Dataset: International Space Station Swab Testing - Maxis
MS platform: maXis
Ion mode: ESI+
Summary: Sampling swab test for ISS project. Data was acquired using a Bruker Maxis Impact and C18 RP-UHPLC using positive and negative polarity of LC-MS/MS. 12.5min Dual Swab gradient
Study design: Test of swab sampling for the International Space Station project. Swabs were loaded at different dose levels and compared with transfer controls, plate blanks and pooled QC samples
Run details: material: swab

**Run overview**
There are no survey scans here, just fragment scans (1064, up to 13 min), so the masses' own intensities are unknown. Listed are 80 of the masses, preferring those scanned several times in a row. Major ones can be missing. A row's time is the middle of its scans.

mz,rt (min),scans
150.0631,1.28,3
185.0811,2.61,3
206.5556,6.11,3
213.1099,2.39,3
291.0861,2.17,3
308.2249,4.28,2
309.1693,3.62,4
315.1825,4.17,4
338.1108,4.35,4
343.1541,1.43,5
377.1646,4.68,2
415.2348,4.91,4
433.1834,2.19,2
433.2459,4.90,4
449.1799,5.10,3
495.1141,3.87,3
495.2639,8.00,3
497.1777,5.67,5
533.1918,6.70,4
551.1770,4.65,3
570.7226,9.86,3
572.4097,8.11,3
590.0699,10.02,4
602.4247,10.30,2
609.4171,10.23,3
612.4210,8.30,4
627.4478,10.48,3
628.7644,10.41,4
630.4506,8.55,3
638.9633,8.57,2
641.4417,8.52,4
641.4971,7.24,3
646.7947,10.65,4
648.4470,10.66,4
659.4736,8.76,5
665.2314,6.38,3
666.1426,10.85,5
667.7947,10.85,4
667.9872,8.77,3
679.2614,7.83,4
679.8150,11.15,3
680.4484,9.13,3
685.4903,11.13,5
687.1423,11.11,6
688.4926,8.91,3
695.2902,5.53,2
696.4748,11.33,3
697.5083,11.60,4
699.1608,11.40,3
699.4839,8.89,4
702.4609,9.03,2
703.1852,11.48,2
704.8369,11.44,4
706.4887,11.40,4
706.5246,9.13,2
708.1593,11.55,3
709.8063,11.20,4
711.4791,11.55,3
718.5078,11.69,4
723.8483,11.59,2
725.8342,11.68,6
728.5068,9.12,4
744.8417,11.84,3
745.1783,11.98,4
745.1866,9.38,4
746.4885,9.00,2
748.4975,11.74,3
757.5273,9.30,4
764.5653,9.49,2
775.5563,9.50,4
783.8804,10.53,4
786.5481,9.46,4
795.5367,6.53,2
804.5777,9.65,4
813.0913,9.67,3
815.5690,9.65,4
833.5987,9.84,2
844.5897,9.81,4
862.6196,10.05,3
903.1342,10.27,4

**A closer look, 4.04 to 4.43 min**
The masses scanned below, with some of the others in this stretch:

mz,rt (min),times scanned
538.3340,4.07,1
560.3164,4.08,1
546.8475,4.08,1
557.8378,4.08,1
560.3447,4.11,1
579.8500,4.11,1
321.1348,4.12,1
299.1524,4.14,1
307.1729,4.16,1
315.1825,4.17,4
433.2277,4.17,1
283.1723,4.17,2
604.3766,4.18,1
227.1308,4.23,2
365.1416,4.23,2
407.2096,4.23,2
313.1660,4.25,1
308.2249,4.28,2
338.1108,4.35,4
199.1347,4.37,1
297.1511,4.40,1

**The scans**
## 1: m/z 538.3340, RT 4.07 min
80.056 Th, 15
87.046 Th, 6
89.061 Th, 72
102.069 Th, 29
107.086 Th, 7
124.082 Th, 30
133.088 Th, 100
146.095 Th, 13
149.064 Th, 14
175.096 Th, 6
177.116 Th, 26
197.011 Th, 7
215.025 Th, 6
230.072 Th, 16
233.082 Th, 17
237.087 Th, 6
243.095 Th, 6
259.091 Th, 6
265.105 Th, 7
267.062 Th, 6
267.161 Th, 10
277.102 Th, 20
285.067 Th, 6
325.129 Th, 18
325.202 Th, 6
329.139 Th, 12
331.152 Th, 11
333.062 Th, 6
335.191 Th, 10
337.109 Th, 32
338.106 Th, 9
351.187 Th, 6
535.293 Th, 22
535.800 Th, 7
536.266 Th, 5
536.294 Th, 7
Low-mass fragments fit 89.061 C4H9O2+, 87.046 C4H7O2+.

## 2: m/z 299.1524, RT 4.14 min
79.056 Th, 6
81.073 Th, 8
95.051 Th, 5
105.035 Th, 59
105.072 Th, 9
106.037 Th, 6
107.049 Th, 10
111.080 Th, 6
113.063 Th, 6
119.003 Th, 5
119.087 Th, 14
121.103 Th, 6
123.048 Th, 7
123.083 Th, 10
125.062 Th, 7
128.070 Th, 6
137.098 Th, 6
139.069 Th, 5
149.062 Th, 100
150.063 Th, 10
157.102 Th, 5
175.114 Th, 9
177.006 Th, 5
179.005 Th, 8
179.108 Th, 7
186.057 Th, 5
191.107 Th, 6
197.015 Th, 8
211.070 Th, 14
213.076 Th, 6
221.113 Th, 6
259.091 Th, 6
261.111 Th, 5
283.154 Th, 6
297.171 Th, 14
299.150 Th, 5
Best ion formula, uncertain: C15H23O6+. This scan alone may not settle the call. Some main peaks are unassigned, so the spectrum may be mixed.

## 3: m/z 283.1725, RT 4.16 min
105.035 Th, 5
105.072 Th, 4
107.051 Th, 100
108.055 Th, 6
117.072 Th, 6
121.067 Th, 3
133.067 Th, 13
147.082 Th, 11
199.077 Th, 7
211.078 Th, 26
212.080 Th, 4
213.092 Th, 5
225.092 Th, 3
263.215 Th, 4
Ranked ion formulas (unconfirmed): C19H23O2+ 0.28.

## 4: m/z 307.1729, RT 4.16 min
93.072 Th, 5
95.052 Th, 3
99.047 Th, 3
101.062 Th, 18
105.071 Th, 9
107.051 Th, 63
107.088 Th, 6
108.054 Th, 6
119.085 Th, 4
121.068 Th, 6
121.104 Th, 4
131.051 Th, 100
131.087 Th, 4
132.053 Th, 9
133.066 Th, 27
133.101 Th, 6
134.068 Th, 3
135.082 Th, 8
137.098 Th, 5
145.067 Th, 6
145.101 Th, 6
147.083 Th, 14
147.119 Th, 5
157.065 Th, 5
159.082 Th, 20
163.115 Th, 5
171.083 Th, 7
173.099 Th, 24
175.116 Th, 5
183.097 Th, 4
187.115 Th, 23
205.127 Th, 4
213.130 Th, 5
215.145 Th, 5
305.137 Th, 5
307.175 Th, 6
Composition C21H23O2+; not identified further.
Annotated peaks:
- 215.145 C15H19O+
- 213.130 C15H17O+
- 171.083 C12H11O+
- 159.082 C11H11O+
- 157.065 C11H9O+
- 147.119 C11H15+
- 147.083 C10H11O+
- 145.101 C11H13+
- 145.067 C10H9O+
- 137.098 C9H13O+
- 135.082 C9H11O+
- 133.101 C10H13+
- 133.066 C9H9O+
- 131.051 C9H7O+
- 119.085 C9H11+
- 107.051 C7H7O+
- 105.071 C8H9+
- 101.062 C5H9O2+
- 93.072 C7H9+

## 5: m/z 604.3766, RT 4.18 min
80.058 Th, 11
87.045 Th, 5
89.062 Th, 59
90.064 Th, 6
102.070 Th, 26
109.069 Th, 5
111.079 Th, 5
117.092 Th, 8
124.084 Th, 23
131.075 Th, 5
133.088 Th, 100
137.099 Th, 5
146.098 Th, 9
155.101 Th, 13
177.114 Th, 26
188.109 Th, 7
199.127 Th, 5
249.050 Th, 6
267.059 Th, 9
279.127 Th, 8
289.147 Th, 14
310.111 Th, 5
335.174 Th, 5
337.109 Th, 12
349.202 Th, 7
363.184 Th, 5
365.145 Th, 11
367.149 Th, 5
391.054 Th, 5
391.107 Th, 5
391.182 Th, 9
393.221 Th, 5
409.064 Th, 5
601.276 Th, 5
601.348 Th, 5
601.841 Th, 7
Low-mass fragments fit 89.062 C4H9O2+, 87.045 C4H7O2+.

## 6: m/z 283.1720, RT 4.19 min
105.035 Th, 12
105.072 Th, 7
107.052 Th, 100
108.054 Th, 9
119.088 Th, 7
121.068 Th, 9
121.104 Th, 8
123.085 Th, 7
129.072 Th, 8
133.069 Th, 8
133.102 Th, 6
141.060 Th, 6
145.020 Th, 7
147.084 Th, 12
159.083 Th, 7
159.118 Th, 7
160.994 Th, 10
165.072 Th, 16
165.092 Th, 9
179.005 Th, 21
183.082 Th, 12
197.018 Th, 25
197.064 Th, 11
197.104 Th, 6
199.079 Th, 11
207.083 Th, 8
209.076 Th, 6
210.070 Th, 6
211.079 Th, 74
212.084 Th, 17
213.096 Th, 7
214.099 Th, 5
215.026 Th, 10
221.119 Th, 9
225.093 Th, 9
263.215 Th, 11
Ranked ion formulas (unconfirmed): C16H27O2S+ 0.20.

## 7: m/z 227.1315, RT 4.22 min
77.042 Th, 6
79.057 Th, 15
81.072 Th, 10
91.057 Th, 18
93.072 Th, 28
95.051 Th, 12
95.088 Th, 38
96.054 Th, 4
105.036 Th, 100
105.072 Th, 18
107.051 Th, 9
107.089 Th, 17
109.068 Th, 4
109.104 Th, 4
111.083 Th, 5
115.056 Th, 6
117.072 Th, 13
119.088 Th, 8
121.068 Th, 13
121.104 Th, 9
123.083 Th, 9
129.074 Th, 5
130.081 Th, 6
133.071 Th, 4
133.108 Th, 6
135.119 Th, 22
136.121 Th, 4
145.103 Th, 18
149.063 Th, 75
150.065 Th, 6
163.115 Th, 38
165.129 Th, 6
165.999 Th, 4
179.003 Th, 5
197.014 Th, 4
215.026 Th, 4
Mass differences fit CH2O2 + H2O to 163.115, C5H8O4 to 95.088. Low-mass fragments fit 135.119 C10H15+, 95.088 C7H11+, 95.051 C6H7O+, 81.072 C6H9+.

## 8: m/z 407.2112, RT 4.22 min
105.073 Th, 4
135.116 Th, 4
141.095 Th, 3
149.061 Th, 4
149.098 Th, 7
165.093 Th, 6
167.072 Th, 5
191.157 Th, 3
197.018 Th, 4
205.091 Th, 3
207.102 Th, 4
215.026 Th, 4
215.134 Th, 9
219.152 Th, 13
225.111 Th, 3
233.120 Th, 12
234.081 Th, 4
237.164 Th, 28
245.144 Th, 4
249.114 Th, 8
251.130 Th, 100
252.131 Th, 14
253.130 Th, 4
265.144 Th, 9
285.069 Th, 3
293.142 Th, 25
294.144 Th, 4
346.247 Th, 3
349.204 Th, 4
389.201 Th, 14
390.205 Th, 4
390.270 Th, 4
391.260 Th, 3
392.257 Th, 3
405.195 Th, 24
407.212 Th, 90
Mass differences fit H2O to 389.201. Ranked ion formulas (unconfirmed): C20H31N4O3S+ 0.18.

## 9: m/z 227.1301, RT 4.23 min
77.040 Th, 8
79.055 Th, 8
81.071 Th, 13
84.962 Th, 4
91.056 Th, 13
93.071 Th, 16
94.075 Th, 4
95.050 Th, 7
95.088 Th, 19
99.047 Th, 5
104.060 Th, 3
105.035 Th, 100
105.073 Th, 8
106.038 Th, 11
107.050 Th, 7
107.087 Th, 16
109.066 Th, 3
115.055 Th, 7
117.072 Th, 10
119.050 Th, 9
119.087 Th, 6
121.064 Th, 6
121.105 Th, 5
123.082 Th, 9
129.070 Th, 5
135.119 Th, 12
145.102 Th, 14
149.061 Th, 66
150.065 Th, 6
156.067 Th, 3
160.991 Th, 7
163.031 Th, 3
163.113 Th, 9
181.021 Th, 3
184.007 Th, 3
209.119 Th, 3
Likely formula C12H18O4 ([M+H]+, ion C12H19O4+).
Annotated peaks:
- 163.113 C11H15O+
- 149.061 C9H9O2+
- 145.102 C11H13+
- 129.070 C10H9+
- 123.082 C8H11O+
- 121.064 C8H9O+
- 119.087 C9H11+
- 119.050 C8H7O+
- 115.055 C9H7+
- 107.087 C8H11+
- 107.050 C7H7O+
- 105.035 C7H5O+
- 95.088 C7H11+
- 95.050 C6H7O+
- 93.071 C7H9+
- 91.056 C7H7+
- 81.071 C6H9+
- 79.055 C6H7+
- 77.040 C6H5+

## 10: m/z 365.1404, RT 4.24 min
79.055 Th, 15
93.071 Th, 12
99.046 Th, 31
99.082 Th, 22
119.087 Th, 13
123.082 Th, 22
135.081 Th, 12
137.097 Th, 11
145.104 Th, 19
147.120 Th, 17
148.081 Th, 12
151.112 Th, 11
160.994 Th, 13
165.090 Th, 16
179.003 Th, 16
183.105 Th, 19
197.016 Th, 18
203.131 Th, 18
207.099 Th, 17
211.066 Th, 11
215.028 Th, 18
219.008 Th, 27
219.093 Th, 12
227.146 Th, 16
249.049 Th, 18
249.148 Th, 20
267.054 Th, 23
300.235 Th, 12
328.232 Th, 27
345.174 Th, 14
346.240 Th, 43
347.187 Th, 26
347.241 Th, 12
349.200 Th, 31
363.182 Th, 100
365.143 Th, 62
Low-mass fragments fit 99.046 C5H7O2+, 93.071 C7H9+.

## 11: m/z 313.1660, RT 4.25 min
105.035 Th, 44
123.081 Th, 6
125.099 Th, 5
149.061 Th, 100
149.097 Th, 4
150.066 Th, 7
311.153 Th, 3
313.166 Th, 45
Ranked ion formulas (unconfirmed): C17H21N4O2+ 0.21.

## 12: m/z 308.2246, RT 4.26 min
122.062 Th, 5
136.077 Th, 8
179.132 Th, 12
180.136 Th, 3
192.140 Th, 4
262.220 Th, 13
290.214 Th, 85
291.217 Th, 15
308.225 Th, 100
Likely formula C18H29NO3 ([M+H]+, ion C18H30NO3+).
Annotated peaks:
- 308.225 precursor
- 290.214 C18H28NO2+
- 262.220 C17H28NO+
- 192.140 C12H18NO+
- 136.077 C8H10NO+
- 122.062 C7H8NO+

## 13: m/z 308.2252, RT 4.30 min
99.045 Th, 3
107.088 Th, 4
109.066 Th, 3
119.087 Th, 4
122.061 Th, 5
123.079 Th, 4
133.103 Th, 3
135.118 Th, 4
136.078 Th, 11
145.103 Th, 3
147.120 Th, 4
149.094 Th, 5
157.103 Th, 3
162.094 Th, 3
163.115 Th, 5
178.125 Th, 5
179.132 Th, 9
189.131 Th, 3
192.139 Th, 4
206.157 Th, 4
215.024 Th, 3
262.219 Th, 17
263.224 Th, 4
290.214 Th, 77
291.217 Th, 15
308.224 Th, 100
Best ion formula, uncertain: C15H34NO3S+.
Annotated peaks:
- 308.224 precursor
- 290.214 C15H32NO2S+
- 262.219 C14H32NOS+
- 206.157 C10H24NOS+
- 178.125 C8H20NOS+
- 163.115 C8H19OS+
- 147.120 C8H19S+
- 135.118 C10H15+
- 119.087 C9H11+
- 109.066 C7H9O+
- 107.088 C8H11+

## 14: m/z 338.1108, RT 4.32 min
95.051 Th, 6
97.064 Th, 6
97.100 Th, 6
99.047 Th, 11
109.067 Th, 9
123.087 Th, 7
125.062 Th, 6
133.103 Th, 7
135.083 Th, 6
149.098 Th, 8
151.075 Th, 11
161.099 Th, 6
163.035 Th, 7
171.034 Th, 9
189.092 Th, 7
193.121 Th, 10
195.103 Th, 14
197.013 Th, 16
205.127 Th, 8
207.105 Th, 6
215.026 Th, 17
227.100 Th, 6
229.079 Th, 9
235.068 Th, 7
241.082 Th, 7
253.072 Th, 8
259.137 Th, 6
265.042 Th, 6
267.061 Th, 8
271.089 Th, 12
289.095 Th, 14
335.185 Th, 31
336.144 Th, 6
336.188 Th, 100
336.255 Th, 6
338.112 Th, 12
Low-mass fragments fit 109.067 C7H9O+, 97.100 C7H13+.

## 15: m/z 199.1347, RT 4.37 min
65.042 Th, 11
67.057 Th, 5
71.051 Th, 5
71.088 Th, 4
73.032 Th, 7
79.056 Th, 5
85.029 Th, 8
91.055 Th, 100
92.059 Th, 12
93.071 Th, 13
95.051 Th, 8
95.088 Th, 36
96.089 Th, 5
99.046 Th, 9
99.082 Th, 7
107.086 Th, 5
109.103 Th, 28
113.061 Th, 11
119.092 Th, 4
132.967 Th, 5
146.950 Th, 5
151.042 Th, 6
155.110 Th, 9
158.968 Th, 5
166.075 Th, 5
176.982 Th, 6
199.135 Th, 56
Low-mass fragments fit 109.103 C8H13+, 93.071 C7H9+.

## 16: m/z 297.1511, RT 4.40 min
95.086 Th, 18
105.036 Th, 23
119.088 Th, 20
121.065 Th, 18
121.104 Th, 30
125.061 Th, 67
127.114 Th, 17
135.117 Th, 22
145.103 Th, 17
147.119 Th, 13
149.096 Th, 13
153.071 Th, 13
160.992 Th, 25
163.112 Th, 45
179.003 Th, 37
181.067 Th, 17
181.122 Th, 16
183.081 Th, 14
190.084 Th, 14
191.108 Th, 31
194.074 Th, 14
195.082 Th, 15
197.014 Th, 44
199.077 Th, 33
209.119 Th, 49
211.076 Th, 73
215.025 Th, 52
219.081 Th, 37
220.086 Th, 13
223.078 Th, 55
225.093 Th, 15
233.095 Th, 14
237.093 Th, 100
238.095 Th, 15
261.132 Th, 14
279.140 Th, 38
Mass differences fit H2O to 279.140, 2 H2O to 261.132. Ranked ion formulas (unconfirmed): C19H21O3+ 0.51. Assuming C19H21O3+: assigned product ions: 279.140 C19H19O2+, 237.093 C16H13O2+, 233.095 C17H13O+, 225.093 C15H13O2+, 223.078 C15H11O2+, 219.081 C16H11O+, 211.076 C14H11O2+, 209.119 C12H17O3+, 199.077 C13H11O2+, 195.082 C14H11O+, 191.108 C12H15O2+, 183.081 C13H11O+, 181.122 C11H17O2+, 181.067 C13H9O+, 163.112 C11H15O+, 153.071 C12H9+, 149.096 C10H13O+, 147.119 C11H15+, 145.103 C11H13+, 135.117 C10H15+, 127.114 C8H15O+, 125.061 C7H9O2+, 121.065 C8H9O+, 119.088 C9H11+, 95.086 C7H11+.

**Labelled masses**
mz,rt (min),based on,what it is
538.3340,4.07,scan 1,no label
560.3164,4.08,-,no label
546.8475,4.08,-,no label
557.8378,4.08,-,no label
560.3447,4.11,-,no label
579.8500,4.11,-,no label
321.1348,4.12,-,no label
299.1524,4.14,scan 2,tentatively C15H23O6+ (the spectrum may be mixed)
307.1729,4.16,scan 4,C21H23O2+
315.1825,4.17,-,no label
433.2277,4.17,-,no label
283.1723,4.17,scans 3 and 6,no label
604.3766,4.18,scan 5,no label
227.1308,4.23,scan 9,probably C12H18O4 [M+H]+
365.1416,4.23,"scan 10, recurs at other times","no label (perhaps background, or a peak's tail)"
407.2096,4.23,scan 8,no label
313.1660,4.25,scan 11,no label
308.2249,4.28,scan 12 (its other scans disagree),probably C18H29NO3 [M+H]+
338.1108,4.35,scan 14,no label
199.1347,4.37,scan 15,no label
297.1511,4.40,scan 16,no label